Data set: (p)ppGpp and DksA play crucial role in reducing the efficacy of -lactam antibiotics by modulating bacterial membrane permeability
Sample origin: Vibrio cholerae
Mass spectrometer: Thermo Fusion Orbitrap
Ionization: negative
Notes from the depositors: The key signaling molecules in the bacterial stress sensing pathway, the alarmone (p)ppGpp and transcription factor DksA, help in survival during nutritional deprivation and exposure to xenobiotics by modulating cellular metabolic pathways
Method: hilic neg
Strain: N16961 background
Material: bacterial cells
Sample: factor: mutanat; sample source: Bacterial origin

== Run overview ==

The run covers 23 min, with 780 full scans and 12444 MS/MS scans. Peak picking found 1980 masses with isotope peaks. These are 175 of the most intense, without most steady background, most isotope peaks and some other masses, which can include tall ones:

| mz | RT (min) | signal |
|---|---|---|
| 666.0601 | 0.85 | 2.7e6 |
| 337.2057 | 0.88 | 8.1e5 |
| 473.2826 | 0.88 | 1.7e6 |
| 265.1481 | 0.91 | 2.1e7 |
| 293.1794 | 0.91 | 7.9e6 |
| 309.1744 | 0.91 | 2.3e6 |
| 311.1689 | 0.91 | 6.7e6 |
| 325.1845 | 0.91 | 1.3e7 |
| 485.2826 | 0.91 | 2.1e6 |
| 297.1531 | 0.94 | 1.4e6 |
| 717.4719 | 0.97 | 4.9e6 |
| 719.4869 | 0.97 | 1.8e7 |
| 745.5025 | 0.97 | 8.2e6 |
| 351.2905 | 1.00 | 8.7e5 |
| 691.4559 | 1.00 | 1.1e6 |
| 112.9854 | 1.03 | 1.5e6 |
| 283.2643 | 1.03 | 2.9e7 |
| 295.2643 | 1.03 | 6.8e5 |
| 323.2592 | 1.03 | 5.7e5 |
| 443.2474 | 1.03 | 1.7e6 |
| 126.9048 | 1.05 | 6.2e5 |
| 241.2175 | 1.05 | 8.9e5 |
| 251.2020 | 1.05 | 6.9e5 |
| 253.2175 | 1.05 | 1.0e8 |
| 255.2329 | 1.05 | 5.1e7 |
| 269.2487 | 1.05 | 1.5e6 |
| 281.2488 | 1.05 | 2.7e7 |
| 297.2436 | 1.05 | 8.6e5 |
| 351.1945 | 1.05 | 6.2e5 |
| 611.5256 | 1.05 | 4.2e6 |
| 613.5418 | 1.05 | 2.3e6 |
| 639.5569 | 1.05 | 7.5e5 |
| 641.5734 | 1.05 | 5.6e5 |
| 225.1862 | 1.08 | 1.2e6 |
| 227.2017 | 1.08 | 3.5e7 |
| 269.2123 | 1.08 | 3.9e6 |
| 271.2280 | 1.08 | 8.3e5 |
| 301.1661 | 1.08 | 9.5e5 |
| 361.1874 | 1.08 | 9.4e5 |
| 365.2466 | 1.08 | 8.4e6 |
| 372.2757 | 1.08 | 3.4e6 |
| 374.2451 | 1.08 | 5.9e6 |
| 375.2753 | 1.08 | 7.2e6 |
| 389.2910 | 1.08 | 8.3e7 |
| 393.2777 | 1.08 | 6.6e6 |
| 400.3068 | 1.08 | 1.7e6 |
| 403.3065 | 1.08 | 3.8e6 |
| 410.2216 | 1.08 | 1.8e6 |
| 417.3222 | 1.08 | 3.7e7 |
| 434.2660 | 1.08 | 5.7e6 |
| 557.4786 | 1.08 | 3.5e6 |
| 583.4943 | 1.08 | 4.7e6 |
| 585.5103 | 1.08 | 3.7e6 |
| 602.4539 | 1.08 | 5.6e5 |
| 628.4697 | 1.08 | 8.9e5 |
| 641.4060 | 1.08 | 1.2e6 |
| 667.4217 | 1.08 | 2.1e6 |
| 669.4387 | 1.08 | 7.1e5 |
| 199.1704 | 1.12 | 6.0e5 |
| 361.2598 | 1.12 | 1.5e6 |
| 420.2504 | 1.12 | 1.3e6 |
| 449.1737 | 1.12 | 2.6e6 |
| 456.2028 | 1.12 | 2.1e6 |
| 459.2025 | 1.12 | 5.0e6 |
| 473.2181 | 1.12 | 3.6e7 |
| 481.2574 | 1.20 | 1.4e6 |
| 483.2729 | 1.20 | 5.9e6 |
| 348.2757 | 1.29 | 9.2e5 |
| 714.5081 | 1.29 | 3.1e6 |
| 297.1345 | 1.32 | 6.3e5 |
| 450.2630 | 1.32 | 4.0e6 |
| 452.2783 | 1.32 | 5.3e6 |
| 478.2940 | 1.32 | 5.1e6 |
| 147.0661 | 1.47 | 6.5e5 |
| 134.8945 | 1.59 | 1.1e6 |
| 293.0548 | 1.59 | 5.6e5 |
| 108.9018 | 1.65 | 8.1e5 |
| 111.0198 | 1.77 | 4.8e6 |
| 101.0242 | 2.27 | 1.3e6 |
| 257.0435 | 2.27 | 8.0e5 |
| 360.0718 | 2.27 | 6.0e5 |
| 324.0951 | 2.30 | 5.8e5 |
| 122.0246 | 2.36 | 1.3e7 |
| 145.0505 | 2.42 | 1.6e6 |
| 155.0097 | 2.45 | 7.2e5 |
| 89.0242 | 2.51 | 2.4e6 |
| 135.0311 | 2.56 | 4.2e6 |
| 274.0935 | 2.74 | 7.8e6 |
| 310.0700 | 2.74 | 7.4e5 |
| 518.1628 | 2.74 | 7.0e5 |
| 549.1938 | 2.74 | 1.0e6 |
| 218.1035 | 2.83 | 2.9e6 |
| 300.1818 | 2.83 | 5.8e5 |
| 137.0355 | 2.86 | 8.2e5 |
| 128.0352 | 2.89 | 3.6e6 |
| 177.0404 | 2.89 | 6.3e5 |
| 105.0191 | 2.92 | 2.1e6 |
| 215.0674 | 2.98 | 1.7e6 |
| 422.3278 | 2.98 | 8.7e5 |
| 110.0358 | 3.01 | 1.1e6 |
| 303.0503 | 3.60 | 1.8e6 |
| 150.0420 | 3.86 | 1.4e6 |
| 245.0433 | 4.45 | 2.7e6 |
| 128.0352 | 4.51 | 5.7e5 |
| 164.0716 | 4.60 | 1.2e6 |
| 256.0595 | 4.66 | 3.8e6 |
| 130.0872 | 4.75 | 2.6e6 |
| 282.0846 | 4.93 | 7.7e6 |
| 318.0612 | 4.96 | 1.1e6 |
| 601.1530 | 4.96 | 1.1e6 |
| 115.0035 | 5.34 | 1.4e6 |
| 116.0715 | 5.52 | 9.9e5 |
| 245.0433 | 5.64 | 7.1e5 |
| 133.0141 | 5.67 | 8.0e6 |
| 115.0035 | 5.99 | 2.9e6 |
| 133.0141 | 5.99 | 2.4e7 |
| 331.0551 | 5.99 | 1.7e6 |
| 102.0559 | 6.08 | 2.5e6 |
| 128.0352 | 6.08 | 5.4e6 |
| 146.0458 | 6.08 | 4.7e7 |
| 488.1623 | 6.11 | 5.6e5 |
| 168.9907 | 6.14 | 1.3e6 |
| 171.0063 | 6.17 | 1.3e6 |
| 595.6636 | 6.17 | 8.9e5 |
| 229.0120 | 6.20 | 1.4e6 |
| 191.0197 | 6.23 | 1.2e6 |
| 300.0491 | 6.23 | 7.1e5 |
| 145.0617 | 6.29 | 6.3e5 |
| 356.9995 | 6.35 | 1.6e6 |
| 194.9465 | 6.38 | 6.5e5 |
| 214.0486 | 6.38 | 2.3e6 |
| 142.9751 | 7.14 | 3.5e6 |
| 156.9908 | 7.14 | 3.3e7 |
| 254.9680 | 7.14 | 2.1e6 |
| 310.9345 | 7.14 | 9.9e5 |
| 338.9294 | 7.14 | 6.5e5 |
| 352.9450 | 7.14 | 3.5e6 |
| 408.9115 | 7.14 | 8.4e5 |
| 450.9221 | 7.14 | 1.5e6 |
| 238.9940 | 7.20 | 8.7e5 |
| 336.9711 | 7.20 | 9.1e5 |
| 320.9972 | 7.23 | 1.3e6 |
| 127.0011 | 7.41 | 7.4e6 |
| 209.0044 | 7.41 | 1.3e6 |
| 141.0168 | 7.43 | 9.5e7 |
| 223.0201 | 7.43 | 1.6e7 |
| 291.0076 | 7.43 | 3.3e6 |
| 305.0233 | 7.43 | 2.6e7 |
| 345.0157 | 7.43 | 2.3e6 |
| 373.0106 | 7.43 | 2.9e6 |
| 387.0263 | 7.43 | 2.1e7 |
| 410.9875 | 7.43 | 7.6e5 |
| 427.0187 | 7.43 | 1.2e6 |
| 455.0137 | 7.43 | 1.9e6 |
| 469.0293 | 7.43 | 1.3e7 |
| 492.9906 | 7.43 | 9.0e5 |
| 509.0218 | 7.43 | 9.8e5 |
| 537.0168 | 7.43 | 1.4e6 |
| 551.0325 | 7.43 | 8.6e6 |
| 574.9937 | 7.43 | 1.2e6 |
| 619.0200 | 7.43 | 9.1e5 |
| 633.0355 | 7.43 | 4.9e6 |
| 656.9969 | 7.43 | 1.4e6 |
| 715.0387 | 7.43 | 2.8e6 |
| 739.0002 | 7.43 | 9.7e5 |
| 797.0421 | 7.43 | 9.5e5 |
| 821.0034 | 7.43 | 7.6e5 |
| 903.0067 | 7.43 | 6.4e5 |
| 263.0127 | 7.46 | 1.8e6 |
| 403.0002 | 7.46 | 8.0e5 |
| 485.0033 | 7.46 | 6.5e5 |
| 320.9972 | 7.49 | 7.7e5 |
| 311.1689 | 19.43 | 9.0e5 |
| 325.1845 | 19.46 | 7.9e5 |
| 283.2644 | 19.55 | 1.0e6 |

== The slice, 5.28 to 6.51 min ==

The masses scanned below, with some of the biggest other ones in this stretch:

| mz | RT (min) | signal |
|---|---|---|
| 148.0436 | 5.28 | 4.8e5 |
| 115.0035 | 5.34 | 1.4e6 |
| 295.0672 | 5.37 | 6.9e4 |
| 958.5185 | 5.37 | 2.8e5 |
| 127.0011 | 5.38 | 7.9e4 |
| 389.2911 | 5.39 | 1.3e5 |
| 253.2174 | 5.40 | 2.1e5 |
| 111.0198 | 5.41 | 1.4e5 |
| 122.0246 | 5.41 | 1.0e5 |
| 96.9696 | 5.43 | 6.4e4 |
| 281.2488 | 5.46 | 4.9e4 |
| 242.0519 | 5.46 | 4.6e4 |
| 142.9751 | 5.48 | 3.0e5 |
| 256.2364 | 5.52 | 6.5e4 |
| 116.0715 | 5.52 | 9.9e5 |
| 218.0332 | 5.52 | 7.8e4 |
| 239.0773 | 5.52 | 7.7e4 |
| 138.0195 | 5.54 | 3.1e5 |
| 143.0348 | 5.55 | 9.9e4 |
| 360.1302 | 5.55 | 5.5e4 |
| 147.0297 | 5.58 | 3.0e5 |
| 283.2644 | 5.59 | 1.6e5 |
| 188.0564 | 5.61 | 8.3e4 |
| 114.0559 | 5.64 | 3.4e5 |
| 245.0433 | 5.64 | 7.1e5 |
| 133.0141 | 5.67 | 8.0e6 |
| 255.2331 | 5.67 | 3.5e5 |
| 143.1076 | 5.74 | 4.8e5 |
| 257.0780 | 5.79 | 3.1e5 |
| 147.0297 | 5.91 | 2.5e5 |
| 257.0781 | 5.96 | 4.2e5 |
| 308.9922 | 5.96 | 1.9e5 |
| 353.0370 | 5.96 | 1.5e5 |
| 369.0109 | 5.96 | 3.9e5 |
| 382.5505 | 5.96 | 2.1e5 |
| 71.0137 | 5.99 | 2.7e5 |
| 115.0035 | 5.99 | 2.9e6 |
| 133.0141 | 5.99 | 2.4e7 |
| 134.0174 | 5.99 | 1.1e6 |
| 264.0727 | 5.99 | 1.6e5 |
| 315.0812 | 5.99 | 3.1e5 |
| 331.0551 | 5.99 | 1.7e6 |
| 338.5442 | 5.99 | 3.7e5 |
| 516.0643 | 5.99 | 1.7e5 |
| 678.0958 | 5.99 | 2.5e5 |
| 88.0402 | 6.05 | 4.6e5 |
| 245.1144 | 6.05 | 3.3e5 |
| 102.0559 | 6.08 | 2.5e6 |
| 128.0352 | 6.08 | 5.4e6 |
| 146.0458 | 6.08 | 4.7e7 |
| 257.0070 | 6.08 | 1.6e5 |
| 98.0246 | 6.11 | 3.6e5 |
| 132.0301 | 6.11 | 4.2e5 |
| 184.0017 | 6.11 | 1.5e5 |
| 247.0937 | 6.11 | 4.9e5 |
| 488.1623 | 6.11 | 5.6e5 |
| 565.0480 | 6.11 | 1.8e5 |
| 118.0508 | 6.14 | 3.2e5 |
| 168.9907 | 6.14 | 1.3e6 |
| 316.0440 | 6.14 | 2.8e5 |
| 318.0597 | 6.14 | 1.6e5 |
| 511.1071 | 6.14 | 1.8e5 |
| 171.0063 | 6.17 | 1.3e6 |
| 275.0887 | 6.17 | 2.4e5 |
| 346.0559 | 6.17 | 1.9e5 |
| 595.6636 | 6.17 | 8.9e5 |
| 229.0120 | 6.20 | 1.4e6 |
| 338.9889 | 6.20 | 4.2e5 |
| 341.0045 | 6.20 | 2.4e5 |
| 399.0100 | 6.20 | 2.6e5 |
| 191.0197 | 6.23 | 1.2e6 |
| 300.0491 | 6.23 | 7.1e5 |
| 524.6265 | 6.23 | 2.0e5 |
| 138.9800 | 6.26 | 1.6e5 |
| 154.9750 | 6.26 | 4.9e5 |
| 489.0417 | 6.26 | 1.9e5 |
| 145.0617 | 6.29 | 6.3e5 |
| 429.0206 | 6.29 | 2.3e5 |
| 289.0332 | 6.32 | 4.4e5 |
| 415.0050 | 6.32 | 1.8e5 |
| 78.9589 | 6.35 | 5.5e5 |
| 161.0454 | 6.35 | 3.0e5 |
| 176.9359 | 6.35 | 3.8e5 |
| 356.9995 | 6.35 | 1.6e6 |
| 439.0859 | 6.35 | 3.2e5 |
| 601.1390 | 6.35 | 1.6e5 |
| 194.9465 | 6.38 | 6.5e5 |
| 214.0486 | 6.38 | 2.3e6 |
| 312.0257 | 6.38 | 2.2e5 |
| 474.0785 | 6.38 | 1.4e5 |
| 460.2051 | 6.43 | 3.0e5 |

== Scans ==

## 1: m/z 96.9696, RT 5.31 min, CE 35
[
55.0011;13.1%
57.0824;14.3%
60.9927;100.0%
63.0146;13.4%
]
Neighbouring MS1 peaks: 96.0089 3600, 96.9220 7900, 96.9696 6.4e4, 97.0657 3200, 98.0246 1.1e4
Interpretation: The ion is CH2ClO3-. A better scan would help confirm this. Confidence 0.91.
Fragment ions:
m/z 60.9927 CHO3- (HCl lost)

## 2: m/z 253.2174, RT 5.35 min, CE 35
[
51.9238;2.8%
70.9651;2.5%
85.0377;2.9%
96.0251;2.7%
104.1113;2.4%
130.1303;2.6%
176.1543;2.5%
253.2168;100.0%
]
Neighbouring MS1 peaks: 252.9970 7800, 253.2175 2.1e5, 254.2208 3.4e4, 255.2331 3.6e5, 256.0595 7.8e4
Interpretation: Tentative composition C16H29O2-.

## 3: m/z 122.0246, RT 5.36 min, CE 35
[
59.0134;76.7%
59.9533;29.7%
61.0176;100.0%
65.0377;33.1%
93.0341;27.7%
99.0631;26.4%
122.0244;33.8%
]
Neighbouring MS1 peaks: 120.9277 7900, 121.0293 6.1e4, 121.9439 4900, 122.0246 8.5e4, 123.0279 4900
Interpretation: Tentative composition C6H4NO2-. A better scan would help confirm this.

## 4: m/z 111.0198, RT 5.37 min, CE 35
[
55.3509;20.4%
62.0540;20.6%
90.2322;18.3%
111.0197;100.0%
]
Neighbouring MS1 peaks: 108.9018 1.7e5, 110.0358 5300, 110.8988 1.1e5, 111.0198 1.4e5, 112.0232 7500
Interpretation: Tentative composition C4H3N2O2-. A better scan would help confirm this.

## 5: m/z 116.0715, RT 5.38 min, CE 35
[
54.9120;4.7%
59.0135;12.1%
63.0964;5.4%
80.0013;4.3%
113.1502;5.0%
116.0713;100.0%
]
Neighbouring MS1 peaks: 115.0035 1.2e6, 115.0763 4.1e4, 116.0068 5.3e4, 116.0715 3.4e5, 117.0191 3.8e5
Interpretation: Likely formula C5H11NO2 ([M-H]-, ion C5H10NO2-).

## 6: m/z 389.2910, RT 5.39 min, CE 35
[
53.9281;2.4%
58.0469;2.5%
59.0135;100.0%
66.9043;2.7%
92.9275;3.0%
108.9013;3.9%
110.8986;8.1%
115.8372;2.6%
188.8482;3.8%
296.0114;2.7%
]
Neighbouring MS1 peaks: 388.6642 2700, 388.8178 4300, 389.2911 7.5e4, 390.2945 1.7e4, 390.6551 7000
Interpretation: The ion is C21H41O6-. A better scan would help confirm this. Confidence 0.94.
Fragment ions:
m/z 59.0135 C2H3O2-

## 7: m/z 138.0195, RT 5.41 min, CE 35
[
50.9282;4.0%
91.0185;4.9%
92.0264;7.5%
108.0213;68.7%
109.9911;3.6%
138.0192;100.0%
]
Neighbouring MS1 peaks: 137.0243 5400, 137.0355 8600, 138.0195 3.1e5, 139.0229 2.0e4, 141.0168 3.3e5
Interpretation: Likely formula C6H5NO3 ([M-H]-, ion C6H4NO3-).

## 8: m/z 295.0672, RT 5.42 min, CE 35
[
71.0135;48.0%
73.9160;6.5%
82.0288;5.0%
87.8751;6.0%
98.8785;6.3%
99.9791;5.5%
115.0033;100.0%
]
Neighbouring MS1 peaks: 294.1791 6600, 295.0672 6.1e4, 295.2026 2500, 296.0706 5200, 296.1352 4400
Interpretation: Tentative composition C10H15O10-. Confidence 0.89.
Fragment ions:
m/z 71.0135 C3H3O2-
m/z 115.0033 C4H3O4- (C6H12O6 lost)
Structure candidates for C10H16O10 [M-H]-, most likely first:
Malic acid-1-O-glucopyranoside, O=C(O)CC(OC1OC(CO)C(O)C(O)C1O)C(=O)O, p=0.16
O=C(CC(O)C(=O)O)OC1OC(CO)C(O)C(O)C1O, p=0.08
O=C(O)C=CC(=O)OC(O)C(O)C(O)C(O)C(O)CO, p=0.07
O=CC(OC(=O)C(O)CC(=O)O)C(O)C(O)C(O)CO, p=0.06
O=C(O)CC(O)C(=O)OCC1OC(O)C(O)C(O)C1O, p=0.06
other, p=0.57

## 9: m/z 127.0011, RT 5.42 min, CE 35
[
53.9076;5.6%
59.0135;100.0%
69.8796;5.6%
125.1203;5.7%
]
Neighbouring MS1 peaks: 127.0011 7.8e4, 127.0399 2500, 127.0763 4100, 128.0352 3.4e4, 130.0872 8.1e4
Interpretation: [M+Na-2H]- of C3H6O4; best candidate, uncertain: Glyceric acid, O=C(O)C(O)CO. Another ion of the same compound would help confirm this. Confidence 0.69.
Fragment ions:
m/z 59.0135 C2H3O2- (CHNaO2 lost)

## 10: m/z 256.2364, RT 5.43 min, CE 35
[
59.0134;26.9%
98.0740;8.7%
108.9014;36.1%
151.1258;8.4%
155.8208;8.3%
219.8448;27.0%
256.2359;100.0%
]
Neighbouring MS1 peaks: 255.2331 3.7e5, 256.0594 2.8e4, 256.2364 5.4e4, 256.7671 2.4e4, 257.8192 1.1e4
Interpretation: The ion is C16H31O2-. What was isolated is the M+1 isotope of that ion. The spectrum may be mixed.

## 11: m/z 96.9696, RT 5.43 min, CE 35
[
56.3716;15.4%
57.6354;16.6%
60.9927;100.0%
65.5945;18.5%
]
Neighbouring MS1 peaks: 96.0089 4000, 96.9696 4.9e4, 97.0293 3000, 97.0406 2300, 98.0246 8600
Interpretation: Tentative composition CH2ClO3-. A better scan would help confirm this. Confidence 0.88.
Fragment ions:
m/z 60.9927 CHO3- (HCl lost)

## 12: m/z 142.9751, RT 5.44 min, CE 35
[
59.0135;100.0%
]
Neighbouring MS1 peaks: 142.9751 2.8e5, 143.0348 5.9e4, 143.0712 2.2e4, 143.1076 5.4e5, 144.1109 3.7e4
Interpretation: Tentative composition C2H4ClO5-. Another ion of the same compound would help confirm this. Confidence 0.87. The spectrum may be mixed.

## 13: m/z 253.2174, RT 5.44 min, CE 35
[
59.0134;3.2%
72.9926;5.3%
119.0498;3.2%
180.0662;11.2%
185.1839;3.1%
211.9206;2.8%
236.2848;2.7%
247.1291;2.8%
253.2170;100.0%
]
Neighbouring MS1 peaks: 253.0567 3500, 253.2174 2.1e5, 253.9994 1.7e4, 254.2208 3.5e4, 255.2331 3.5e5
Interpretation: Tentative composition C16H29O2-. A better scan would help confirm this.

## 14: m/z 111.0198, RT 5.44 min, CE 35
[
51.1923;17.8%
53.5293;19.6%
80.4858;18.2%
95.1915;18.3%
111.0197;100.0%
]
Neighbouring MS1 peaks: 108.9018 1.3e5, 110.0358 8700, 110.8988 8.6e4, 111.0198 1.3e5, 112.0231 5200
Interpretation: Tentative composition C4H3N2O2-. A better scan would help confirm this.

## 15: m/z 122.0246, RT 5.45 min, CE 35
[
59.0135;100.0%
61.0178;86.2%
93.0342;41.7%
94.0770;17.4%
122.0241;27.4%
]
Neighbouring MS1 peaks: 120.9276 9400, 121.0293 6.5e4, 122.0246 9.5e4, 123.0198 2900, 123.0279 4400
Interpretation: Tentative composition C6H4NO2-. A better scan would help confirm this.

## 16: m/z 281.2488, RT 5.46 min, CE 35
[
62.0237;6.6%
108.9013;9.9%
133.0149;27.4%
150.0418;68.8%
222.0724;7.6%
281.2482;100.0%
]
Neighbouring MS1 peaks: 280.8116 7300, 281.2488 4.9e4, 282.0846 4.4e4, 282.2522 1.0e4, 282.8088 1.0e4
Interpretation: Tentative composition C18H33O2-.

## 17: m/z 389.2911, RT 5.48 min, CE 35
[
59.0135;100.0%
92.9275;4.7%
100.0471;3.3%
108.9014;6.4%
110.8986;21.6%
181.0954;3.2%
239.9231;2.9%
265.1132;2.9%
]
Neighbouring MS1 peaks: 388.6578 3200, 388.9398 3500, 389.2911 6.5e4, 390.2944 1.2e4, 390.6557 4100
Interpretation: The ion is C21H41O6-. A better scan would help confirm this. Confidence 0.94.
Fragment ions:
m/z 59.0135 C2H3O2-

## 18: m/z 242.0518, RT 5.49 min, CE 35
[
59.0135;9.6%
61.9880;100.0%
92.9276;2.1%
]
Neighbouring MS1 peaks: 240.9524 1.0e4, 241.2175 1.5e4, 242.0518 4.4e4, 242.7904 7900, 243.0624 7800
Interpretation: The ion is C6H12NO9-. Confidence 0.93.
Fragment ions:
m/z 59.0135 C2H3O2- (C4H9NO7 lost)

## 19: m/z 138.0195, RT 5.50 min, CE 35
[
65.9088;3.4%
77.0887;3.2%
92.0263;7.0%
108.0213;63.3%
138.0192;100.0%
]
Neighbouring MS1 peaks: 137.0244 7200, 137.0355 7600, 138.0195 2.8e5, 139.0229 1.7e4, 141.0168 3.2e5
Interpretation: Likely formula C6H5NO3 ([M-H]-, ion C6H4NO3-).

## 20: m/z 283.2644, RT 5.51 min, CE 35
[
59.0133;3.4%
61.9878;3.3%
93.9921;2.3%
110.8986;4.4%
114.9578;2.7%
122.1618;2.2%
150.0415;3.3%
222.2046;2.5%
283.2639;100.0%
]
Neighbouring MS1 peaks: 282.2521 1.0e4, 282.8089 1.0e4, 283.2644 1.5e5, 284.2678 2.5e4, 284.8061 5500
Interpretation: Tentative composition C18H35O2-.

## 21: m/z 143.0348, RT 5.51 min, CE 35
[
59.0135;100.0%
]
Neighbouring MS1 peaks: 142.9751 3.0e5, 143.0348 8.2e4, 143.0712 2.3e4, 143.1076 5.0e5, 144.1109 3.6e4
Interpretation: Likely formula C6H8O4 ([M-H]-, ion C6H7O4-). Confidence 0.74. The spectrum may be mixed.
Fragment ions:
m/z 59.0135 C2H3O2- (C4H4O2 lost)
Structure candidates for C6H8O4 [M-H]-, most likely first:
2-(acetyloxymethyl)prop-2-enoic acid, C=C(COC(C)=O)C(=O)O, p=0.05
1,4-dihydroxybut-2-ynyl acetate, CC(=O)OC(O)C#CCO, p=0.05
other, p=0.90

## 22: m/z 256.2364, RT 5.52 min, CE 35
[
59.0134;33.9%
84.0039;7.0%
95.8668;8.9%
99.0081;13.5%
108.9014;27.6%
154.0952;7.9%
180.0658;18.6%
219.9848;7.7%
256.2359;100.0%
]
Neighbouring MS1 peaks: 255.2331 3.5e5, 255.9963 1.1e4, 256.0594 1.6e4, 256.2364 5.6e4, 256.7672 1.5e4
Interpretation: The ion is C16H31O2-. What was isolated is the M+1 isotope of that ion.

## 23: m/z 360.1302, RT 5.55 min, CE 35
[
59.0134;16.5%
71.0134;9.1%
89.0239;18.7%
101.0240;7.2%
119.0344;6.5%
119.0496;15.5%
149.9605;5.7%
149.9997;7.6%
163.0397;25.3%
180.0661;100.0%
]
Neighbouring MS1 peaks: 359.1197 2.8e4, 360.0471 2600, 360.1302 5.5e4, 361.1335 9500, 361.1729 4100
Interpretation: Precursor ion composition C15H22NO9-; no structure assigned.
Fragment ions:
m/z 59.0134 C2H3O2-
m/z 71.0134 C3H3O2-
m/z 89.0239 C3H5O3-
m/z 101.0240 C4H5O3-
m/z 119.0344 C4H7O4-
m/z 119.0496 C8H7O-
m/z 163.0397 C9H7O3- (C6H15NO6 lost)
m/z 180.0661 C9H10NO3- (C6H12O6 lost)

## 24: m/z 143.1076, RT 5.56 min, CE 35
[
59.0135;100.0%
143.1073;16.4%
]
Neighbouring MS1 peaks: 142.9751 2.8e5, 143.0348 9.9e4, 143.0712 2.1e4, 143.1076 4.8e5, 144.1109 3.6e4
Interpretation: Likely formula C8H16O2 ([M-H]-, ion C8H15O2-). Confidence 0.79.
Fragment ions:
m/z 59.0135 C2H3O2- (C6H12 lost)
m/z 143.1073 C8H15O2- (precursor)
Structure candidates for C8H16O2 [M-H]-, most likely first:
Hexyl acetate, CCCCCCOC(C)=O, p=0.09
octanoate, CCCCCCCC(=O)O, p=0.09
other, p=0.82

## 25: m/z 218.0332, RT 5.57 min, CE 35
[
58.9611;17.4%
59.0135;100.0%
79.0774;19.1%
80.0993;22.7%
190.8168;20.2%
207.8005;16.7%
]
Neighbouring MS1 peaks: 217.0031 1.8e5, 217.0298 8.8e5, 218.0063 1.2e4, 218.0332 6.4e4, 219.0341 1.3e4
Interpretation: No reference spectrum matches. Formula: undetermined.

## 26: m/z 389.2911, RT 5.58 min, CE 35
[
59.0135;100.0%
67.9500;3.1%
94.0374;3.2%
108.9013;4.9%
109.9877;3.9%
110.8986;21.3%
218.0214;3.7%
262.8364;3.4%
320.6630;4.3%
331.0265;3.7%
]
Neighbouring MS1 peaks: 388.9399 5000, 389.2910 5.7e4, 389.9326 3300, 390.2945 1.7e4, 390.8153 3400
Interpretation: The ion is C21H41O6-. A better scan would help confirm this. Confidence 0.95.
Fragment ions:
m/z 59.0135 C2H3O2-

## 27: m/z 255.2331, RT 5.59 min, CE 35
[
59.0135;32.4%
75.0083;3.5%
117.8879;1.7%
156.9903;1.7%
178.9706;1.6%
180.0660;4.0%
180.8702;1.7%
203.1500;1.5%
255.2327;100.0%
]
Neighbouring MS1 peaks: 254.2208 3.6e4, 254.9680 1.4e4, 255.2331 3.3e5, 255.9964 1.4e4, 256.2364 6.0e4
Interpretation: Tentative composition C16H31O2-. Confidence 0.86.
Fragment ions:
m/z 59.0135 C2H3O2- (C14H28 lost)
m/z 255.2327 C16H31O2- (precursor)
Structure candidates for C16H32O2 [M-H]-, most likely first:
tetradecan-2-yl acetate, CCCCCCCCCCCCC(C)OC(C)=O, p=0.10
Tetradecyl acetate, CCCCCCCCCCCCCCOC(C)=O, p=0.07
tetradecan-6-yl acetate, CCCCCCCCC(CCCCC)OC(C)=O, p=0.04
tetradecan-7-yl acetate, CCCCCCCC(CCCCCC)OC(C)=O, p=0.04
other, p=0.75

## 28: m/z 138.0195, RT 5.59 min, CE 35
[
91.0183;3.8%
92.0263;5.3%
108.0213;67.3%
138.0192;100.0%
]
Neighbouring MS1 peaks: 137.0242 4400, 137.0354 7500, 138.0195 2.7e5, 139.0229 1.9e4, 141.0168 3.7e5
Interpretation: Likely formula C6H5NO3 ([M-H]-, ion C6H4NO3-).

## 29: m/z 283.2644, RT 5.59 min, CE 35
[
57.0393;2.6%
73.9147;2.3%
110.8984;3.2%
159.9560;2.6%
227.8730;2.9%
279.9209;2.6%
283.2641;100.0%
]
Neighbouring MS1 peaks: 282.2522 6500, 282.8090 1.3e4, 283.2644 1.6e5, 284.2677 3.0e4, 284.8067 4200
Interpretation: Tentative composition C18H35O2-.

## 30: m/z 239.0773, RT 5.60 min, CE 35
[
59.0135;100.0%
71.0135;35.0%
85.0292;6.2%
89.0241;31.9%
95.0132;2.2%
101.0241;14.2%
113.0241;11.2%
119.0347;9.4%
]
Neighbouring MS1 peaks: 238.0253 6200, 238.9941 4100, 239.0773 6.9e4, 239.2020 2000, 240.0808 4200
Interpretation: The ion is C8H15O8-. Confidence 0.99.
Fragment ions:
m/z 59.0135 C2H3O2- (C6H12O6 lost)
m/z 71.0135 C3H3O2- (C5H12O6 lost)
m/z 85.0292 C4H5O2- (C4H10O6 lost)
m/z 89.0241 C3H5O3- (C5H10O5 lost)
m/z 101.0241 C4H5O3- (C4H10O5 lost)
m/z 113.0241 C5H5O3-
m/z 119.0347 C4H7O4- (C4H8O4 lost)

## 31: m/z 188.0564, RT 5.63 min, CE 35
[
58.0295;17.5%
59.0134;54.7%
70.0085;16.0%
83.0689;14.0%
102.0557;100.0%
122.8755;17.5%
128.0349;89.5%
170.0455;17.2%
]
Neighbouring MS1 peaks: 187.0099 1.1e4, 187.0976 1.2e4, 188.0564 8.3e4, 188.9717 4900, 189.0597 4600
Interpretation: [M-H]- of C7H11NO5. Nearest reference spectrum N-acetyl-dl-glutamic acid, CC(=O)NC(CCC(=O)O)C(=O)O; the fit is partial, so an isomer is as likely. Class: Organic acids and derivatives / Carboxylic acids and derivatives.
Fragment ions:
m/z 58.0295 C2H4NO- (C5H6O4 lost)
m/z 59.0134 C2H3O2- (C5H7NO3 lost)
m/z 102.0557 C4H8NO2- (C3H2O3 lost)
m/z 128.0349 C5H6NO3- (C2H4O2 lost)
m/z 170.0455 C7H8NO4- (H2O lost)

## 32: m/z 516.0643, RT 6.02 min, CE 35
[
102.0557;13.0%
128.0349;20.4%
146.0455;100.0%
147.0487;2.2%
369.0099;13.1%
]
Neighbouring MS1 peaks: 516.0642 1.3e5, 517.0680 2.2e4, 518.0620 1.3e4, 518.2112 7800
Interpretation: The ion is best explained as C14H21F3NO14S-.
Fragment ions:
m/z 102.0557 C4H8NO2-
m/z 146.0455 C5H8NO4-

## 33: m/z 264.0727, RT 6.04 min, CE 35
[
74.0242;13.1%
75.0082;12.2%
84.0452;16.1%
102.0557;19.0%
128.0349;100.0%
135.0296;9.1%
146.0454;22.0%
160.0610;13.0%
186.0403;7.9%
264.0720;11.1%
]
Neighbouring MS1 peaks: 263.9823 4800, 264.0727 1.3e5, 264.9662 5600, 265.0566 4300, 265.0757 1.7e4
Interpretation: The ion is C9H14NO8-. Confidence 1.00. Class: Carboxylic acids and derivatives.
Fragment ions:
m/z 74.0242 C2H4NO2- (C7H10O6 lost)
m/z 75.0082 C2H3O3- (C7H11NO5 lost)
m/z 84.0452 C4H6NO- (C5H8O7 lost)
m/z 102.0557 C4H8NO2- (C5H6O6 lost)
m/z 128.0349 C5H6NO3- (C4H8O5 lost)
m/z 135.0296 C4H7O5- (C5H7NO3 lost)
m/z 146.0454 C5H8NO4- (C4H6O4 lost)
m/z 160.0610 C6H10NO4- (C3H4O4 lost)
m/z 186.0403 C7H8NO5- (C2H6O3 lost)
m/z 264.0720 C9H14NO8- (precursor)

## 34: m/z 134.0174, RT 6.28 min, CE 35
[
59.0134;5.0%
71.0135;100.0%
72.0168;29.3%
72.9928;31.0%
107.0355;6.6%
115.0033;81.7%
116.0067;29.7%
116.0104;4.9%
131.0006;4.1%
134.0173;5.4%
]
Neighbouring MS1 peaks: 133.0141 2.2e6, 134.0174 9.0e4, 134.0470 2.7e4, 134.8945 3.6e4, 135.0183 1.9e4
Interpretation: [M-H]- of C4H6O5, probably Malic acid, O=C(O)CC(O)C(=O)O. What was isolated is the M+1 isotope of that ion. Confidence 0.77.

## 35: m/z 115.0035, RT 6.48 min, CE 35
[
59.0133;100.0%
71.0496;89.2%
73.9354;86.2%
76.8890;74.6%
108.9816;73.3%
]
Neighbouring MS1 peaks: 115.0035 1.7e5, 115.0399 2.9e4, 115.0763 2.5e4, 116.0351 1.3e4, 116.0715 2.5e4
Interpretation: The ion is C4H3O4-. A better scan would help confirm this. Some main peaks are unassigned, so the spectrum may be mixed.

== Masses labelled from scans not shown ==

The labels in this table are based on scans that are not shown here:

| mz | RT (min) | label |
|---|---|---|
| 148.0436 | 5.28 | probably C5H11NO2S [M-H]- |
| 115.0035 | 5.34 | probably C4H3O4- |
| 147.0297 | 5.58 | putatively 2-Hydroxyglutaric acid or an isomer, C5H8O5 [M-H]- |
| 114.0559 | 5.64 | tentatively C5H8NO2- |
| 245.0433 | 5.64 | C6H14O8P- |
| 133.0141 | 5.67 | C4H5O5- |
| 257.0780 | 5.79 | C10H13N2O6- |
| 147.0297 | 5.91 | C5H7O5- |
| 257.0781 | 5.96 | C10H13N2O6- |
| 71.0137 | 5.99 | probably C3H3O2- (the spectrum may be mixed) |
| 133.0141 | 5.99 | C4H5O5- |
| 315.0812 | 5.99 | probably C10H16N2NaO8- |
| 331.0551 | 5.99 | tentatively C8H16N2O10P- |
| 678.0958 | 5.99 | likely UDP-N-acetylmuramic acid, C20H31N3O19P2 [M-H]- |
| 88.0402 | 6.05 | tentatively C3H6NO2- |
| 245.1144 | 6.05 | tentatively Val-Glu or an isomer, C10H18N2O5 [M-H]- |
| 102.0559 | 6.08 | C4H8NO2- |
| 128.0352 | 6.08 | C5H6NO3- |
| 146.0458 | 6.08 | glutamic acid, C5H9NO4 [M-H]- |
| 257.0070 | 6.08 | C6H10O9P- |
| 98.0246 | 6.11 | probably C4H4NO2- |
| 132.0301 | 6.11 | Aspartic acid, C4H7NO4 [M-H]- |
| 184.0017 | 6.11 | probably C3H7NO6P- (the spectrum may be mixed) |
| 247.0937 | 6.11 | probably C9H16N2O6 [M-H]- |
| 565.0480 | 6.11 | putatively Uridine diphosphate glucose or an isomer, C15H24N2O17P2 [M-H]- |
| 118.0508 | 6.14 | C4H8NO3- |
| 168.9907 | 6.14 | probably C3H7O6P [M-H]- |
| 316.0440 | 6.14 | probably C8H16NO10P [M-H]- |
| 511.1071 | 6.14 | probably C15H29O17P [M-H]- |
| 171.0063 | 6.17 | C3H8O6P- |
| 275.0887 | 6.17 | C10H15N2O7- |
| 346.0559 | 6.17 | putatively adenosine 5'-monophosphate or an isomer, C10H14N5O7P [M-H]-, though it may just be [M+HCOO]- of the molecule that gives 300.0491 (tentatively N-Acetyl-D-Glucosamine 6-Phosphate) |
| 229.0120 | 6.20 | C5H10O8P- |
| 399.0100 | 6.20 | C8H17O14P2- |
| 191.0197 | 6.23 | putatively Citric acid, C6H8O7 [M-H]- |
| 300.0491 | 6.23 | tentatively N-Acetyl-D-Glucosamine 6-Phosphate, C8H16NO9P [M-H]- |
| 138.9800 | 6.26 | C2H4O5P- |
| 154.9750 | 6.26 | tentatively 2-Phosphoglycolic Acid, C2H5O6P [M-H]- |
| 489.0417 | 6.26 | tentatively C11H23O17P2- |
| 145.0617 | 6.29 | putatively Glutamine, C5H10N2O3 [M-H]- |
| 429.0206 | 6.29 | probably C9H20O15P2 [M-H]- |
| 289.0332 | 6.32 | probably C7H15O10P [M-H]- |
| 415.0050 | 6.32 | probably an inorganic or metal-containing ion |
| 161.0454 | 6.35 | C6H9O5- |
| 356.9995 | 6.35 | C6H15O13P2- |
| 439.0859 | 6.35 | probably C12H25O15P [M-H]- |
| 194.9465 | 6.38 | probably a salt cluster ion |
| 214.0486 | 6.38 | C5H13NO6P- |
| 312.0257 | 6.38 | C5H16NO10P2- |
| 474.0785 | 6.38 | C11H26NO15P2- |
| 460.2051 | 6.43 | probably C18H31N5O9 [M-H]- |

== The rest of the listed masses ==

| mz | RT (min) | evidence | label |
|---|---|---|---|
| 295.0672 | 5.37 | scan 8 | tentatively C10H15O10- |
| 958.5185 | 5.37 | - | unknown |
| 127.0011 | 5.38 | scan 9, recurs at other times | tentatively Glyceric acid, C3H6O4 [M+Na-2H]- (perhaps background, or a peak's tail) |
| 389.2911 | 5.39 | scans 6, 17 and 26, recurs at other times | probably C21H41O6- (perhaps background, or a peak's tail) |
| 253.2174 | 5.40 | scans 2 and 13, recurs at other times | tentatively C16H29O2- (perhaps background, or a peak's tail) |
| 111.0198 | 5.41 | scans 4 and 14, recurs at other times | tentatively C4H3N2O2- (perhaps background, or a peak's tail) |
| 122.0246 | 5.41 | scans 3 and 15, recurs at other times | tentatively C6H4NO2- (perhaps background, or a peak's tail) |
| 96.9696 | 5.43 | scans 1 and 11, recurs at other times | probably CH2ClO3- (perhaps background, or a peak's tail) |
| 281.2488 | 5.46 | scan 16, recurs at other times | tentatively C18H33O2- (perhaps background, or a peak's tail) |
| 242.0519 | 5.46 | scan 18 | C6H12NO9- |
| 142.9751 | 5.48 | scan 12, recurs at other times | tentatively C2H4ClO5- (the spectrum may be mixed) (perhaps background, or a peak's tail) |
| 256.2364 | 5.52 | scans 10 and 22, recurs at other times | perhaps an isotope peak of C16H31O2- (perhaps background, or a peak's tail) |
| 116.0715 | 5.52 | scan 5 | probably C5H11NO2 [M-H]- |
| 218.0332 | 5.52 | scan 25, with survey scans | probably an isotope peak of 215.0329 |
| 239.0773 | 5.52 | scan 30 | C8H15O8- |
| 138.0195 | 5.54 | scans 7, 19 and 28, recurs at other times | probably C6H5NO3 [M-H]- (perhaps background, or a peak's tail) |
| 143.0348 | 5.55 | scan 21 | probably C6H8O4 [M-H]- (the spectrum may be mixed) |
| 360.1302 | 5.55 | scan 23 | C15H22NO9- |
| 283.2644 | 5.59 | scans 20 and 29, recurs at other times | tentatively C18H35O2- (perhaps background, or a peak's tail) |
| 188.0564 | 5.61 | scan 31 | tentatively N-acetyl-dl-glutamic acid or an isomer, C7H11NO5 [M-H]- |
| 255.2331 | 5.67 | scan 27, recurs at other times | tentatively C16H31O2- (perhaps background, or a peak's tail) |
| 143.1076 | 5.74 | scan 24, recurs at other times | probably C8H16O2 [M-H]- (perhaps background, or a peak's tail) |
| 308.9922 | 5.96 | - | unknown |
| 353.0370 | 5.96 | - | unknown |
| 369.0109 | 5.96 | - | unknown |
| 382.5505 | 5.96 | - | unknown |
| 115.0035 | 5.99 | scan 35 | probably C4H3O4- (the spectrum may be mixed) |
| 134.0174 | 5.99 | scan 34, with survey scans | probably an isotope peak of 133.0141 |
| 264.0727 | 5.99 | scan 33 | C9H14NO8- |
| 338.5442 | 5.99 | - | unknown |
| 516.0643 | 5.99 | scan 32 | C14H21F3NO14S- |
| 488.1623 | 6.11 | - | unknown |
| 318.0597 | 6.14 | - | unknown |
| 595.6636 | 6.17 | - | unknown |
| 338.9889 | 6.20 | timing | probably [2M-H]- of the molecule that gives 168.9907 (C3H7O6P) |
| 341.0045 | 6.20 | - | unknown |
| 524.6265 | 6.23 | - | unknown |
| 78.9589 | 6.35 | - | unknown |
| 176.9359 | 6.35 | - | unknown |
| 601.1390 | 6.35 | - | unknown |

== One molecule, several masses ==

- At 6.14 min, 2 masses probably come from one molecule, C3H7O6P: 168.9907 [M-H]- and 338.9889 [2M-H]-.